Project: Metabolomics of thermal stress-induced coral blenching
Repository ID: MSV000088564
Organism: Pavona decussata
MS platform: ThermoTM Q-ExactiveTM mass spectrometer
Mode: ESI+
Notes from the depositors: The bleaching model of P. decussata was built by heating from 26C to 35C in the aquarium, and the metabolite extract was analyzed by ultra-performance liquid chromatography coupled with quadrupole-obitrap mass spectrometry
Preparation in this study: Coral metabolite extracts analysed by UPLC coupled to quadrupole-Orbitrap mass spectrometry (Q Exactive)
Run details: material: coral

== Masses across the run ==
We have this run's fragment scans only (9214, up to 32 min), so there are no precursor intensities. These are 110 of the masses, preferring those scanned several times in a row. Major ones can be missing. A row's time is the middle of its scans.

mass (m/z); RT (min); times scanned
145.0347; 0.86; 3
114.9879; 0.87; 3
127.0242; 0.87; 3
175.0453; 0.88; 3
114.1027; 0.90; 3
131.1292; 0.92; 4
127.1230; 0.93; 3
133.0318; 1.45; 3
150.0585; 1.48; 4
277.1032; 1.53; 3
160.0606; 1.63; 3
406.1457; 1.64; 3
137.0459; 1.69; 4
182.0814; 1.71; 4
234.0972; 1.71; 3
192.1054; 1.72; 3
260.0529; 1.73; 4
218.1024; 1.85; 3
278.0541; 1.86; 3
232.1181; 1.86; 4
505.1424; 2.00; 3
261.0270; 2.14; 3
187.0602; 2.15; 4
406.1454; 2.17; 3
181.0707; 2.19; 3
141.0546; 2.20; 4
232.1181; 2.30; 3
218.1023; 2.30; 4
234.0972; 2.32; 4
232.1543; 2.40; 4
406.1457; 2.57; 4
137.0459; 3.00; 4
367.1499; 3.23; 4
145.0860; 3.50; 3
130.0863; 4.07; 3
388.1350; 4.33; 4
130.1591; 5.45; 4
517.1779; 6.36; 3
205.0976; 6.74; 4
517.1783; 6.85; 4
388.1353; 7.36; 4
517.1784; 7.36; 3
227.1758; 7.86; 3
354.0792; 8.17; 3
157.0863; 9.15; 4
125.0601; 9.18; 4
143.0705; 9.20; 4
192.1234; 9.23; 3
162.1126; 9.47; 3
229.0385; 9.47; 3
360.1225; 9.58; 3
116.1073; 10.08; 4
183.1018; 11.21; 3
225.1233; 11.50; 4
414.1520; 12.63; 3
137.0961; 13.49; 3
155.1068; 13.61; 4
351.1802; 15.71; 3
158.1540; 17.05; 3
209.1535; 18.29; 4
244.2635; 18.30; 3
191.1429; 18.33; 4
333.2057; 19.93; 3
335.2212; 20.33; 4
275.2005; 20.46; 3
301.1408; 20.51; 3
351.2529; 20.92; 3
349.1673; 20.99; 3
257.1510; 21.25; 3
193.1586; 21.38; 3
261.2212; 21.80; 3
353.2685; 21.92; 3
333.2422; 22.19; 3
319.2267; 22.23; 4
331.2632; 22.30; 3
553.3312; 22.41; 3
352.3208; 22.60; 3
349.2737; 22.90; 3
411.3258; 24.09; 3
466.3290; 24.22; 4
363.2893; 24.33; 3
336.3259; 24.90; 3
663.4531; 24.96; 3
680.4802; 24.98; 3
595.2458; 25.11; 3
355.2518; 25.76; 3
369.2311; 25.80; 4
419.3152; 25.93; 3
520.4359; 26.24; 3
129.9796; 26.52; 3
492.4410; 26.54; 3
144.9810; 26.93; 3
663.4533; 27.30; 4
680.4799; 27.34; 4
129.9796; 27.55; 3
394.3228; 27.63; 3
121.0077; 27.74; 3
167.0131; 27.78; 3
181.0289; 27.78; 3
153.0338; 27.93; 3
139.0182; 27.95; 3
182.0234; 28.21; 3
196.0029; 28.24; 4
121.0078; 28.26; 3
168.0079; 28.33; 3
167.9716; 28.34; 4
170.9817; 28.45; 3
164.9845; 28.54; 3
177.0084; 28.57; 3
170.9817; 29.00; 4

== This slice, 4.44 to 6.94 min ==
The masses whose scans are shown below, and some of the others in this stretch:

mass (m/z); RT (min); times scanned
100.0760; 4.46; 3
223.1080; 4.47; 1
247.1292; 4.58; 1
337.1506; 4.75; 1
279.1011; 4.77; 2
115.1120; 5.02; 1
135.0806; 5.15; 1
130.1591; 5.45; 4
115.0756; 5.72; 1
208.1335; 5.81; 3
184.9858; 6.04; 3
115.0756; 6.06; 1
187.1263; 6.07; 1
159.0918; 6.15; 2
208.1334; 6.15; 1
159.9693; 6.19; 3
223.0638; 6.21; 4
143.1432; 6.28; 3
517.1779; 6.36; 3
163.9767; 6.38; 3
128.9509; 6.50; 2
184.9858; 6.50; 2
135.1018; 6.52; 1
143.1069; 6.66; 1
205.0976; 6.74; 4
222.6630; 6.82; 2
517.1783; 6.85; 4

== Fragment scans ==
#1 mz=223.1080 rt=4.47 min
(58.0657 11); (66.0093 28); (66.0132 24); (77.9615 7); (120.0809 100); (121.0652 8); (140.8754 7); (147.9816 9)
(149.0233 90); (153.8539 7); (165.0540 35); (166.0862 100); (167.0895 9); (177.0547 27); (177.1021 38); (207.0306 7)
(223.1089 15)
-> [M+H]+ of C11H14N2O3; probably Glycyl-phenylalanine, NCC(=O)NC(Cc1ccccc1)C(=O)O or a near isomer. (p = 0.79). Likely class: Carboxylic acids and derivatives.
Peaks: 223.1089 C11H15N2O3+ (precursor); 177.1021 C10H13N2O+ (CH2O2 lost); 177.0547 C10H9O3+ (CH6N2 lost); 166.0862 C9H12NO2+ (C2H3NO lost); 165.0540 C9H9O3+ (C2H6N2 lost); 149.0233 C8H5O3+ (C3H10N2 lost); 121.0652 C8H9O+; 120.0809 C8H10N+; 66.0093 C4H2O+•; 58.0657 C3H8N+

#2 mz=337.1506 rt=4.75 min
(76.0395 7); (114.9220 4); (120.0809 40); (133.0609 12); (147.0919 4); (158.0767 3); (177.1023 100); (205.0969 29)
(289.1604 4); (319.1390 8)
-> Tentatively NCC(=O)NC(Cc1ccccc1)C(=O)NCC(=O)NCC(=O)O or a related isomer (C15H20N4O5, [M+H]+). (p = 0.67). Likely class: Polypeptides.
Peaks: 205.0969 C11H13N2O2+; 177.1023 C10H13N2O+; 147.0919 C9H11N2+; 133.0609 C4H9N2O3+; 120.0809 C8H10N+; 76.0395 C2H6NO2+

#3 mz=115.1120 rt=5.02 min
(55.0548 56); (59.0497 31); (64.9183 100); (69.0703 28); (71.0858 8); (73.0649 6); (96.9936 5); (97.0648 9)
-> Ion C7H15O+, likely [M+H]+ of C7H14O; structure open. (p = 0.92). Likely class: Organooxygen compounds.
Structure candidates for C7H14O [M+H]+, most likely first: 3-Methylhexanal, CCCC(C)CC=O: 7%; 4-methyl-2-hexanone, CCC(C)CC(C)=O: 7%; Heptanal, CCCCCCC=O: 7%; 5-Methyl-2-hexanone, CC(=O)CCC(C)C: 6%; heptan-2-one, CCCCCC(C)=O: 6%; other: 67%
Peaks: 73.0649 C4H9O+ (C3H6 lost); 71.0858 C5H11+ (C2H4O lost); 69.0703 C5H9+ (C2H6O lost); 59.0497 C3H7O+ (C4H8 lost); 55.0548 C4H7+ (C3H8O lost)

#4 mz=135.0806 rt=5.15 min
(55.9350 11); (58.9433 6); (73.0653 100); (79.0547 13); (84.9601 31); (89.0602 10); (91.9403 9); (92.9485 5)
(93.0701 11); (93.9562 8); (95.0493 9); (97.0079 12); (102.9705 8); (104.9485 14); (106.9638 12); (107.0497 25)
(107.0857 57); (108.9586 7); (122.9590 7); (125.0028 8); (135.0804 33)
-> Ion formula C9H11O+; adduct and structure open.

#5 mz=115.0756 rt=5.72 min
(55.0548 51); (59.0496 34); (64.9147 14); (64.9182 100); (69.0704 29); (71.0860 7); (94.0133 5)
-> Ion C6H11O2+, likely [M+H]+ of C6H10O2; structure open. (p = 0.95).
Structure candidates for C6H10O2 [M+H]+, most likely first: CC(=O)C(=O)C(C)C: 28%; 3-hexenoic acid, CCC=CCC(=O)O: 8%; other: 64%
Peaks: 71.0860 C5H11+ (CO2 lost); 69.0704 C5H9+ (CH2O2 lost); 59.0496 C3H7O+ (C3H4O lost); 55.0548 C4H7+ (C2H4O2 lost)

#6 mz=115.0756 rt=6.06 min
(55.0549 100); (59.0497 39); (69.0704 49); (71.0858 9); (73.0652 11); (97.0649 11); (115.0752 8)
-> Ion C6H11O2+, likely [M+H]+ of C6H10O2; structure open. (p = 0.96).
Peaks: 115.0752 C6H11O2+ (precursor); 97.0649 C6H9O+ (H2O lost); 73.0652 C4H9O+ (C2H2O lost); 71.0858 C5H11+ (CO2 lost); 69.0704 C5H9+ (CH2O2 lost); 59.0497 C3H7O+ (C3H4O lost); 55.0549 C4H7+ (C2H4O2 lost)

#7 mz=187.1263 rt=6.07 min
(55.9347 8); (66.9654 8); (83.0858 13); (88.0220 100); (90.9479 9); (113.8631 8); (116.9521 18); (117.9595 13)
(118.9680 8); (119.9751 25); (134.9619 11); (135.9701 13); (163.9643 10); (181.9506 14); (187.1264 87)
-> Ion formula probably C9H19N2S+. (p = 0.66).
Structure candidates for C9H18N2S [M+H]+, most likely first: 3-cyclohexyl-1,1-dimethylthiourea, CN(C)C(=S)NC1CCCCC1: 33%; other: 67%
Peaks: 187.1264 C9H19N2S+ (precursor); 88.0220 C3H6NS+ (C6H13N lost); 83.0858 C6H11+

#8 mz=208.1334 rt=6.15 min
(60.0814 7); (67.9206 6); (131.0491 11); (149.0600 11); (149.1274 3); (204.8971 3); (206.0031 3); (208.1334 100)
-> Ion formula C12H18NO2+; adduct and structure open. (p = 1.00).
Peaks: 208.1334 C12H18NO2+ (precursor); 149.0600 C9H9O2+ (C3H9N lost); 131.0491 C9H7O+; 60.0814 C3H10N+

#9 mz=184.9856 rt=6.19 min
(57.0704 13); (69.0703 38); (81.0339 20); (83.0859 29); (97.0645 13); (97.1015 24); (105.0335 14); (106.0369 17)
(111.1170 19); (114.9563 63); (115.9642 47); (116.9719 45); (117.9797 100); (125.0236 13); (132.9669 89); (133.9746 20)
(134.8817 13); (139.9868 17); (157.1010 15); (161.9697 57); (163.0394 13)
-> Likely inorganic or metal-containing ion. This scan alone may not settle the call. (p = 0.78)

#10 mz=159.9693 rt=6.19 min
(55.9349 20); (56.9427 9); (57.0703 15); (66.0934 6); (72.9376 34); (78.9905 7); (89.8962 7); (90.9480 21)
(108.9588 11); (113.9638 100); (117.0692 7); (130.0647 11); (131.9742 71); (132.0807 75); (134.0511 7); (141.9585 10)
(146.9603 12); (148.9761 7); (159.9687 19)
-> Likely inorganic or metal-containing ion. (p = 0.80)

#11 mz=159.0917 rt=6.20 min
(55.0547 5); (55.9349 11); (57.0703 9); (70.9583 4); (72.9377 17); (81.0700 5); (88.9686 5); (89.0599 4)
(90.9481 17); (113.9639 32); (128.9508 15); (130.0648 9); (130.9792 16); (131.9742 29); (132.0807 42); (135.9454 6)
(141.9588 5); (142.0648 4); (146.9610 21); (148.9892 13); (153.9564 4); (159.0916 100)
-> Ion formula C10H11N2+; adduct and structure open. This scan alone may not settle the call. Some main peaks are unassigned, so the spectrum may be mixed.

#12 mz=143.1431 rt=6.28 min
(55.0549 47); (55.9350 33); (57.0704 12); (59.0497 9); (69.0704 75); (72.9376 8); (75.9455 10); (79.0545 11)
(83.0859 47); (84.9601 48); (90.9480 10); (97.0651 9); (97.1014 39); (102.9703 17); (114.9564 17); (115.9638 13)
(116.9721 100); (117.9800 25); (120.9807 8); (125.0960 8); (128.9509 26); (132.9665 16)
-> Ion C9H19O+, likely [M+H]+ of C9H18O; structure open. Some main peaks are unassigned, so the spectrum may be mixed.

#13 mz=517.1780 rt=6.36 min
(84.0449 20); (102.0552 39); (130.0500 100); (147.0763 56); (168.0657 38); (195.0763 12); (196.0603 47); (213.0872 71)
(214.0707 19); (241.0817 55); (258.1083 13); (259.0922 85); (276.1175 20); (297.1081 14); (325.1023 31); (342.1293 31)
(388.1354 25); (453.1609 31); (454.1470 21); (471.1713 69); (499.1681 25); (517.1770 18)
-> Ion formula probably C20H29N4O12+. (p = 0.80). Likely class: Carboxylic acids and derivatives.
Peaks: 517.1770 C20H29N4O12+ (precursor); 499.1681 C20H27N4O11+ (H2O lost); 471.1713 C19H27N4O10+ (CH2O2 lost); 454.1470 C19H24N3O10+ (CH5NO2 lost); 453.1609 C19H25N4O9+ (CH2O2 + H2O lost); 388.1354 C15H22N3O9+; 342.1293 C14H20N3O7+; 297.1081 C13H17N2O6+; 259.0922 C10H15N2O6+; 258.1083 C10H16N3O5+; 241.0817 C10H13N2O5+; 214.0707 C9H12NO5+; 213.0872 C9H13N2O4+; 196.0603 C9H10NO4+; 195.0763 C9H11N2O3+; 168.0657 C8H10NO3+; 147.0763 C5H11N2O3+; 130.0500 C5H8NO3+; 102.0552 C4H8NO2+; 84.0449 C4H6NO+

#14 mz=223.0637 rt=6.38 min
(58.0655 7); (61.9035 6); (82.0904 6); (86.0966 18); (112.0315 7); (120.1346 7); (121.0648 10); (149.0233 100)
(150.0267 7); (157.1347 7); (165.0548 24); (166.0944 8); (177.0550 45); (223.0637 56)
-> Low-mass fragments fit 121.0648 C8H9O+, 58.0655 C3H8N+.

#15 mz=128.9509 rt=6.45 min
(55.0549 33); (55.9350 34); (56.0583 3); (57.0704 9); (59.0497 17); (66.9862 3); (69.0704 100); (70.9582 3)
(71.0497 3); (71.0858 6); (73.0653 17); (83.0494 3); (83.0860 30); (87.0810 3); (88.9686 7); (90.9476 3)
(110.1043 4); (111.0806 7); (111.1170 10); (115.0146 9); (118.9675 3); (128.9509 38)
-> No confident match or formula.

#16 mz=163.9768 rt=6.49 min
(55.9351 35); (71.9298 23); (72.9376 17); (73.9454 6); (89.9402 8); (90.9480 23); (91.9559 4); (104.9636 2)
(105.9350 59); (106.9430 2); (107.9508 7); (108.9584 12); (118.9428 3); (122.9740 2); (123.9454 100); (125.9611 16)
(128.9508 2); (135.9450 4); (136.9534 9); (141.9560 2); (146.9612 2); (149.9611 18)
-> Likely inorganic or metal-containing ion. (p = 0.80)

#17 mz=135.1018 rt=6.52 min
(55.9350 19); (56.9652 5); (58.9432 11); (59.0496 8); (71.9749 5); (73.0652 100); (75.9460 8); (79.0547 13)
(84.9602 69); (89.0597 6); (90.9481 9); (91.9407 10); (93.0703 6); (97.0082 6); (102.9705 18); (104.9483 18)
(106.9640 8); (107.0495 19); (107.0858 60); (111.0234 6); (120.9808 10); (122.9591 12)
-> Ion C6H15O3+, likely [M+H]+ of C6H14O3; structure open. Some main peaks are unassigned, so the spectrum may be mixed.

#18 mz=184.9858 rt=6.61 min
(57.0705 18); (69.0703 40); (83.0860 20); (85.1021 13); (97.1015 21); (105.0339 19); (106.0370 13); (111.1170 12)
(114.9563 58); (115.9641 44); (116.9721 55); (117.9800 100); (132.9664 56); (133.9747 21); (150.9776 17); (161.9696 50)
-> Likely inorganic or metal-containing ion. (p = 0.80)

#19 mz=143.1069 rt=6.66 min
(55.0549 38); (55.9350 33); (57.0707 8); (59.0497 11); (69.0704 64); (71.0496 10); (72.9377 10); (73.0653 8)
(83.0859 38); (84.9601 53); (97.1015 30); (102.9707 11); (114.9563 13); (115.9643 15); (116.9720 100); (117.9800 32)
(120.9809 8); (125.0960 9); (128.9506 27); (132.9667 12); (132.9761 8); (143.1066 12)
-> Ion C8H15O2+, likely [M+H]+ of C8H14O2; structure open. Some main peaks are unassigned, so the spectrum may be mixed.

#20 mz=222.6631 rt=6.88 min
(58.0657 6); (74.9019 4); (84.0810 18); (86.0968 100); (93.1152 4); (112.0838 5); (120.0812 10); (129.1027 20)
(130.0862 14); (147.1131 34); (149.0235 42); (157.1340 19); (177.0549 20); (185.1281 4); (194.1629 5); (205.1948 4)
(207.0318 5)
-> No annotation.

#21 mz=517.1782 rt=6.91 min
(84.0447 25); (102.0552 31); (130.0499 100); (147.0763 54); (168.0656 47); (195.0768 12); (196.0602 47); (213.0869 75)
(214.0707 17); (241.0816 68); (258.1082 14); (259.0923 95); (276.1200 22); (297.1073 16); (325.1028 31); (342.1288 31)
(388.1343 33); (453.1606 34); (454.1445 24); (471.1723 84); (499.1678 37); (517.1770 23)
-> Ion formula probably C20H29N4O12+. (p = 0.80). Likely class: Carboxylic acids and derivatives.
Peaks: 517.1770 C20H29N4O12+ (precursor); 499.1678 C20H27N4O11+ (H2O lost); 471.1723 C19H27N4O10+ (CH2O2 lost); 453.1606 C16H27N3O12+•; 388.1343 C15H22N3O9+; 325.1028 C14H17N2O7+; 276.1200 C10H18N3O6+; 259.0923 C10H15N2O6+; 258.1082 C10H16N3O5+; 241.0816 C10H13N2O5+; 214.0707 C9H12NO5+; 213.0869 C9H13N2O4+; 196.0602 C9H10NO4+; 195.0768 C9H11N2O3+; 168.0656 C8H10NO3+; 147.0763 C5H11N2O3+; 130.0499 C5H8NO3+; 102.0552 C4H8NO2+; 84.0447 C4H6NO+

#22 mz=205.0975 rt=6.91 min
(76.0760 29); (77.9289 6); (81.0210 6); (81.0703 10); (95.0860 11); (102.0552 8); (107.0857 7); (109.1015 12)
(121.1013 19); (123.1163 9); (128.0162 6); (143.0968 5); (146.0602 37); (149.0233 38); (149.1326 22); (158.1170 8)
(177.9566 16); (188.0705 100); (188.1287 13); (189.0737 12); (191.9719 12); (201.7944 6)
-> Ion formula C11H13N2O2+; adduct and structure open. (p = 0.99).
Structure candidates for C11H12N2O2 [M+H]+, most likely first: Tryptophan, NC(Cc1c[nH]c2ccccc12)C(=O)O: 31%; other: 69%
Peaks: 188.0705 C11H10NO2+ (NH3 lost); 146.0602 C9H8NO+ (C2H5NO lost); 121.1013 C9H13+ (C2N2O2 lost); 109.1015 C8H13+ (C3N2O2 lost); 107.0857 C8H11+ (C3H2N2O2 lost); 102.0552 C4H8NO2+; 95.0860 C7H11+; 81.0703 C6H9+

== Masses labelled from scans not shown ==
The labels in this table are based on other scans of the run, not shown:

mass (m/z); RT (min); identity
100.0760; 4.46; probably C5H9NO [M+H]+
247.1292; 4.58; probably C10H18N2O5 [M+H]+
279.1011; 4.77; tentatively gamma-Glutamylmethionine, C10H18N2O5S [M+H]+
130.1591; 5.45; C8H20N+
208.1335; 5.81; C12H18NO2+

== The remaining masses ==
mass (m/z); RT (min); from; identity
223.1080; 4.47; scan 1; likely Glycyl-phenylalanine or an isomer, C11H14N2O3 [M+H]+
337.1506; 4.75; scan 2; tentatively NCC(=O)NC(Cc1ccccc1)C(=O)NCC(=O)NCC(=O)O or an isomer, C15H20N4O5 [M+H]+
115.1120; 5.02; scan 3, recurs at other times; probably C7H14O [M+H]+ (perhaps background, or a peak's tail)
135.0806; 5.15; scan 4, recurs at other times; probably C9H11O+ (perhaps background, or a peak's tail)
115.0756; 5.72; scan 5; probably C6H10O2 [M+H]+
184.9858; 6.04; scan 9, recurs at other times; probably an inorganic or metal-containing ion (perhaps background, or a peak's tail)
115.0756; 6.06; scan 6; probably C6H10O2 [M+H]+
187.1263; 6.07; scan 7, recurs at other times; tentatively C9H19N2S+ (perhaps background, or a peak's tail)
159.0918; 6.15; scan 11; probably C10H11N2+ (the spectrum may be mixed)
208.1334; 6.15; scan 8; C12H18NO2+
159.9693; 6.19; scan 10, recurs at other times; probably an inorganic or metal-containing ion (perhaps background, or a peak's tail)
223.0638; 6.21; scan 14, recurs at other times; no label (perhaps background, or a peak's tail)
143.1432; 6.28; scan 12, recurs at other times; probably C9H18O [M+H]+ (the spectrum may be mixed) (perhaps background, or a peak's tail)
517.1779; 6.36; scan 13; tentatively C20H29N4O12+
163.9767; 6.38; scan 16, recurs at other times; probably an inorganic or metal-containing ion (perhaps background, or a peak's tail)
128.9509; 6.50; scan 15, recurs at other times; no label (perhaps background, or a peak's tail)
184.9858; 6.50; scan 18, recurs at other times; probably an inorganic or metal-containing ion (perhaps background, or a peak's tail)
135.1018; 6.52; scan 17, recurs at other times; probably C6H14O3 [M+H]+ (the spectrum may be mixed) (perhaps background, or a peak's tail)
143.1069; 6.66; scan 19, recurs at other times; probably C8H14O2 [M+H]+ (the spectrum may be mixed) (perhaps background, or a peak's tail)
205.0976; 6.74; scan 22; C11H13N2O2+
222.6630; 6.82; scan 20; no label
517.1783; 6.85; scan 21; tentatively C20H29N4O12+